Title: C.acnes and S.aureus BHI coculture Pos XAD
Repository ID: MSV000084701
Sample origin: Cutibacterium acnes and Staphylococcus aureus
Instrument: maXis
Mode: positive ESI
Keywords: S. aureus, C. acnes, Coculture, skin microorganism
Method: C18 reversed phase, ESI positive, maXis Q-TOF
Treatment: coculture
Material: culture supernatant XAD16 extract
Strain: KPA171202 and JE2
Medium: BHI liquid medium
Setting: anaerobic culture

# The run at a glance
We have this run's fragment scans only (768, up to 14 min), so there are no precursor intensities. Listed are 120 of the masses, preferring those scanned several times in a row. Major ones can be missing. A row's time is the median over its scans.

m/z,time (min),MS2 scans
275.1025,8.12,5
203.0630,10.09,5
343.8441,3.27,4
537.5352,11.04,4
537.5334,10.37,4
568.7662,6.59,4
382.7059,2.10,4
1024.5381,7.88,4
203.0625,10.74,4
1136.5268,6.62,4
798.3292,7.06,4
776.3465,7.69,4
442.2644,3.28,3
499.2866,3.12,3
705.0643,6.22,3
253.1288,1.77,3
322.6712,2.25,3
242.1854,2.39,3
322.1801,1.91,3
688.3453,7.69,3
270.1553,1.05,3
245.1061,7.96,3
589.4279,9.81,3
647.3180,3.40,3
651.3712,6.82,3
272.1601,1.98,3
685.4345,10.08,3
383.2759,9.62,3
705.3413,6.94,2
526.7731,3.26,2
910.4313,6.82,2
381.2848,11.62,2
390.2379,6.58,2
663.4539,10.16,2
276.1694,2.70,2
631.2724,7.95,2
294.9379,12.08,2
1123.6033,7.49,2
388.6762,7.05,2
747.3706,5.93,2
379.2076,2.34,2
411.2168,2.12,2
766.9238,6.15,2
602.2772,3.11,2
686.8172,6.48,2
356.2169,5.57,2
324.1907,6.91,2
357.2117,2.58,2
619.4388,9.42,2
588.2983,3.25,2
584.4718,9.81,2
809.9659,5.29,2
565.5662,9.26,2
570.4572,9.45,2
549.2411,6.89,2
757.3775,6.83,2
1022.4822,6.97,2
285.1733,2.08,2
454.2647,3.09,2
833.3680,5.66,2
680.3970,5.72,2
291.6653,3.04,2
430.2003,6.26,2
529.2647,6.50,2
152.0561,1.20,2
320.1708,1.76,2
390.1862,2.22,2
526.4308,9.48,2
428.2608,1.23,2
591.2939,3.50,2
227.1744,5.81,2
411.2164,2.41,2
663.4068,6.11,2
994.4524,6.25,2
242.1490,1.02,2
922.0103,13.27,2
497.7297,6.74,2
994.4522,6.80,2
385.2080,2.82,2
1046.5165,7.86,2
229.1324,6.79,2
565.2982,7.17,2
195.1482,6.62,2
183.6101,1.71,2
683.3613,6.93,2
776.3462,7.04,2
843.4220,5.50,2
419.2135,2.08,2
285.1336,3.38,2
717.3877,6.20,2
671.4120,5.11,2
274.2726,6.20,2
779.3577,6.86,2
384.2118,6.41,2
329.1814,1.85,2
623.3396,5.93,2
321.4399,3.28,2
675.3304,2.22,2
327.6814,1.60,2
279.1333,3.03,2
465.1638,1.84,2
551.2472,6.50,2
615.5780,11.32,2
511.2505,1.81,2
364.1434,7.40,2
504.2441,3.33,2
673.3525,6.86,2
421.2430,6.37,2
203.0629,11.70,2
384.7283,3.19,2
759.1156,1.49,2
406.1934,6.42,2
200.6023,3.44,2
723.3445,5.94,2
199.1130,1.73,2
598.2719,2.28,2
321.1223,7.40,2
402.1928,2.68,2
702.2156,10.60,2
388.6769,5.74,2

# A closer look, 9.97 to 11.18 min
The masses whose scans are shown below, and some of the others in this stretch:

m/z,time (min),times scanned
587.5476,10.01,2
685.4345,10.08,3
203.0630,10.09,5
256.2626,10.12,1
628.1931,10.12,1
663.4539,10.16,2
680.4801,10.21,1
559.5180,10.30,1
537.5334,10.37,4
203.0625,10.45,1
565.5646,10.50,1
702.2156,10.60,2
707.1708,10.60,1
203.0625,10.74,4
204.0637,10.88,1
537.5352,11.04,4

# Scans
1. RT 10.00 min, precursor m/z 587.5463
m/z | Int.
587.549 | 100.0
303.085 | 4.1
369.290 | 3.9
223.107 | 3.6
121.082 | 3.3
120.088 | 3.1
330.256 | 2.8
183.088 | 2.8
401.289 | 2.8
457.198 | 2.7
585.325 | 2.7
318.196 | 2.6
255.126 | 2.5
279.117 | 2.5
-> Tentative composition C36H72N2NaO2+. This ion alone may not settle the call.

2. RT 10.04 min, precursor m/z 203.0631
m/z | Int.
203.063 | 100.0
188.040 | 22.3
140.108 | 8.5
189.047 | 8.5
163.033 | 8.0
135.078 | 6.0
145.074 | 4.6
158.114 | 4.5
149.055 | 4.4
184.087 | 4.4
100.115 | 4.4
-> Ion C11H11N2S+, likely [M+H]+ of C11H10N2S; structure open.
Fragment ions:
- m/z 163.033 C8H7N2S+ loss of C3H4
- m/z 188.040 C10H8N2S+•
- m/z 189.047 C10H9N2S+ loss of CH2
- m/z 203.063 C11H11N2S+ precursor
Possible structures (probability):
- 3-phenyl-5,6-dihydroimidazo[2,1-b][1,3]thiazole, C1=C(c2ccccc2)N2CCN=C2S1 as [M+H]+, p=27%
- 1,4-dimethyl-[1,3]thiazolo[3,2-a]benzimidazol-4-ium, Cc1csc2n1c1ccccc1[n+]2C as [M]+, p=4%
- none of these, p=69%

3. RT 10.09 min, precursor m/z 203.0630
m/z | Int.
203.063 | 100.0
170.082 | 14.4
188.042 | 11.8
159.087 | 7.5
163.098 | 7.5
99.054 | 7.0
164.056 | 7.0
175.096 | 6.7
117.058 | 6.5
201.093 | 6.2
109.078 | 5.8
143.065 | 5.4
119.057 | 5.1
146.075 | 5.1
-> Tentative composition C11H11N2S+. A better scan would help confirm this.

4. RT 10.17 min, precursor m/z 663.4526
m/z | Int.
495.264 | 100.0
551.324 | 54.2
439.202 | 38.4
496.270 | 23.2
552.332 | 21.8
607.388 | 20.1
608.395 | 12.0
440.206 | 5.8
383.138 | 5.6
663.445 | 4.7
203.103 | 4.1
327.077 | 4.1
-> [M+H]+ of Tris(2,4-di-tert-butylphenyl)phosphate (C42H63O4P); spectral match. CC(C)(C)c1ccc(OP(=O)(Oc2ccc(C(C)(C)C)cc2C(C)(C)C)Oc2ccc(C(C)(C)C)cc2C(C)(C)C)c(C(C)(C)C)c1. Belongs to Organic acids and derivatives > Organic phosphoric acids and derivatives.
Fragment ions:
- m/z 327.077 C18H16O4P+
- m/z 383.138 C22H24O4P+
- m/z 439.202 C26H32O4P+
- m/z 495.264 C30H40O4P+
- m/z 551.324 C34H48O4P+
- m/z 552.332 C34H49O4P+•
- m/z 607.388 C38H56O4P+ loss of C4H8
- m/z 608.395 C38H57O4P+•
- m/z 663.445 C42H64O4P+ precursor

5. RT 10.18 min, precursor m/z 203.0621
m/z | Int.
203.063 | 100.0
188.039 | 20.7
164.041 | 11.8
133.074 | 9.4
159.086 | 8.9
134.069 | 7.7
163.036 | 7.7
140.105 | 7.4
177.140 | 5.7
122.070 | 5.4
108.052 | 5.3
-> Tentative composition C11H11N2S+. A better scan would help confirm this.

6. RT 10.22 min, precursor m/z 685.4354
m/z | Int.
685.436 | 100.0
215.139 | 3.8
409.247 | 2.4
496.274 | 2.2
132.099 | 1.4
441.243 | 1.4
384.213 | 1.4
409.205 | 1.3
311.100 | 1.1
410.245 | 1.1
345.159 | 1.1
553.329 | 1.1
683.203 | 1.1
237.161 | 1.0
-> Appears at about the same time as scan 4, and the two masses fit one molecule, C42H63O4P, as [M+H]+ there and [M+Na]+ here. The ion is then C42H63NaO4P+.

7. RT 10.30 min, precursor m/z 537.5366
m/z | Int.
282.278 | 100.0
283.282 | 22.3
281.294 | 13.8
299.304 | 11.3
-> [M+H]+ of C34H68N2O2; a weak lead is N-[2-(hexadecanoylamino)ethyl]hexadecanamide, CCCCCCCCCCCCCCCC(=O)NCCNC(=O)CCCCCCCCCCCCCCC or something close to it. Likely class: Fatty Acyls.
Fragment ions:
- m/z 281.294 C18H37N2+
- m/z 282.278 C18H36NO+
- m/z 299.304 C18H39N2O+

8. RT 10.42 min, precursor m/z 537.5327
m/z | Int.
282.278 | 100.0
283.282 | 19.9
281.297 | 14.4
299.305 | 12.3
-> [M+H]+ of C34H68N2O2; a weak lead is N-[2-(hexadecanoylamino)ethyl]hexadecanamide, CCCCCCCCCCCCCCCC(=O)NCCNC(=O)CCCCCCCCCCCCCCC or something close to it. Likely class: Fatty Acyls. A better scan would help confirm this.
Fragment ions:
- m/z 282.278 C18H36NO+
- m/z 299.305 C18H39N2O+

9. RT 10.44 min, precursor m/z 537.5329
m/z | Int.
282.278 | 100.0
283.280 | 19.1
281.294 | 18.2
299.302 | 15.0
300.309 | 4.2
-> [M+H]+ of C34H68N2O2; a weak lead is N-[2-(hexadecanoylamino)ethyl]hexadecanamide, CCCCCCCCCCCCCCCC(=O)NCCNC(=O)CCCCCCCCCCCCCCC or something close to it. Likely class: Fatty Acyls. A better scan would help confirm this.
Fragment ions:
- m/z 281.294 C18H37N2+
- m/z 282.278 C18H36NO+

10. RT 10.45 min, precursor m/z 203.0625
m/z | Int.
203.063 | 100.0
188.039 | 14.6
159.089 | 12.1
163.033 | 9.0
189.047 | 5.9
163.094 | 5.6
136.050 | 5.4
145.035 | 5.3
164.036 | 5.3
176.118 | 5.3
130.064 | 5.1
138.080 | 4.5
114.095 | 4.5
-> Ion formula C11H11N2S+; adduct and structure open. A better scan would help confirm this.

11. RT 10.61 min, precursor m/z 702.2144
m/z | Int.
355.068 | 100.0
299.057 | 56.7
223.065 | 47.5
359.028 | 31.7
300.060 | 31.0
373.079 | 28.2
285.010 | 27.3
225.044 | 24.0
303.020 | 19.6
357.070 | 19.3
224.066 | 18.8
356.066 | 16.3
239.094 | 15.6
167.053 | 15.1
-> Reads as siloxane background ion.

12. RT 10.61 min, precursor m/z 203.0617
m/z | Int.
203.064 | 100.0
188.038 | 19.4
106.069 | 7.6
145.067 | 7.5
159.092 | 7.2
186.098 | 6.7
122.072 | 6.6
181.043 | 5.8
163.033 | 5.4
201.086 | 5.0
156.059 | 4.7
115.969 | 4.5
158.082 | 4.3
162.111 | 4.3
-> Ion formula C11H11N2S+; adduct and structure open. A better scan would help confirm this.

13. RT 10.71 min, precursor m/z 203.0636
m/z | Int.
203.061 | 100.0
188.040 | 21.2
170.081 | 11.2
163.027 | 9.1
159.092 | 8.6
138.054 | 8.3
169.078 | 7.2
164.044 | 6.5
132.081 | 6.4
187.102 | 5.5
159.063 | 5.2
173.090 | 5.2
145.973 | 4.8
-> Ion formula C11H11N2S+; adduct and structure open. A better scan would help confirm this.

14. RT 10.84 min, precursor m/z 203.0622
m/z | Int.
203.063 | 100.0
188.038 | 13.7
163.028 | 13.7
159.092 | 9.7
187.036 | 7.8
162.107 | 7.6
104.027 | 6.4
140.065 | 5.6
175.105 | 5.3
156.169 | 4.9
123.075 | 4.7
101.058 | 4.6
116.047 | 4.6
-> Tentative composition C11H11N2S+. A better scan would help confirm this.

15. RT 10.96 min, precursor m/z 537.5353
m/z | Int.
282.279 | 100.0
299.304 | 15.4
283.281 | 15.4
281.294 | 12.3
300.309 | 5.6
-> [M+H]+ of C34H68N2O2; a weak lead is N-[2-(hexadecanoylamino)ethyl]hexadecanamide, CCCCCCCCCCCCCCCC(=O)NCCNC(=O)CCCCCCCCCCCCCCC or something close to it. A better scan would help confirm this.
Fragment ions:
- m/z 281.294 C18H37N2+
- m/z 282.279 C18H36NO+
- m/z 299.304 C18H39N2O+

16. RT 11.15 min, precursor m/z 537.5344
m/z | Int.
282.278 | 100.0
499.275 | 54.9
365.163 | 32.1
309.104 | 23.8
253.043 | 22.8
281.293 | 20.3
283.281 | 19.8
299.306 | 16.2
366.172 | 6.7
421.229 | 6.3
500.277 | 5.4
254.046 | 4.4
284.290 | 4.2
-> [M+H]+ of C34H68N2O2; probably N-[2-(hexadecanoylamino)ethyl]hexadecanamide, CCCCCCCCCCCCCCCC(=O)NCCNC(=O)CCCCCCCCCCCCCCC or a near isomer. Some main peaks are unassigned, so the spectrum may be mixed.

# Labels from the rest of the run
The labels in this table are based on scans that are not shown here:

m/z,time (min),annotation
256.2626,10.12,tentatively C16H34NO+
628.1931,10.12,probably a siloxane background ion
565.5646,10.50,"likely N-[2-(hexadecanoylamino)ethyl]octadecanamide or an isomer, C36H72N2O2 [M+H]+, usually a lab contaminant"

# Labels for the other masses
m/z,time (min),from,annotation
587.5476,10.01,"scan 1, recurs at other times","tentatively C36H72N2NaO2+ (perhaps background, or a peak's tail)"
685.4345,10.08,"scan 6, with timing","probably [M+Na]+ of the molecule that gives 663.4539 (putatively Tris(2,4-di-tert-butylphenyl)phosphate), usually a lab contaminant"
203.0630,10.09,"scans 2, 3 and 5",probably C11H10N2S [M+H]+
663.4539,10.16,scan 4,"putatively Tris(2,4-di-tert-butylphenyl)phosphate, C42H63O4P [M+H]+, usually a lab contaminant"
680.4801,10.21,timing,"probably [M+NH4]+ of the molecule that gives 663.4539 (putatively Tris(2,4-di-tert-butylphenyl)phosphate), usually a lab contaminant"
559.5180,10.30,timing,"probably [M+Na]+ of the molecule that gives 537.5334 (tentatively N-[2-(hexadecanoylamino)ethyl]hexadecanamide or an isomer), usually a lab contaminant"
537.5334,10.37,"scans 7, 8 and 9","tentatively N-[2-(hexadecanoylamino)ethyl]hexadecanamide or an isomer, C34H68N2O2 [M+H]+, usually a lab contaminant"
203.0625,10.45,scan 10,probably C11H11N2S+
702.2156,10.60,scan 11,probably a siloxane background ion
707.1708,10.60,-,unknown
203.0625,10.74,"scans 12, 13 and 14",probably C11H11N2S+
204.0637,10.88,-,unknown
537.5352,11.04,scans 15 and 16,"likely N-[2-(hexadecanoylamino)ethyl]hexadecanamide or an isomer, C34H68N2O2 [M+H]+ (the spectrum may be mixed), usually a lab contaminant"

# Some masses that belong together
- At 10.16 min, 3 masses probably come from one molecule, putatively Tris(2,4-di-tert-butylphenyl)phosphate (C42H63O4P), usually a lab contaminant: 663.4539 [M+H]+, 685.4345 [M+Na]+ and 680.4801 [M+NH4]+.
- At 10.37 min, 2 masses probably come from one molecule, tentatively N-[2-(hexadecanoylamino)ethyl]hexadecanamide or an isomer (C34H68N2O2), usually a lab contaminant: 537.5334 [M+H]+ and 559.5180 [M+Na]+.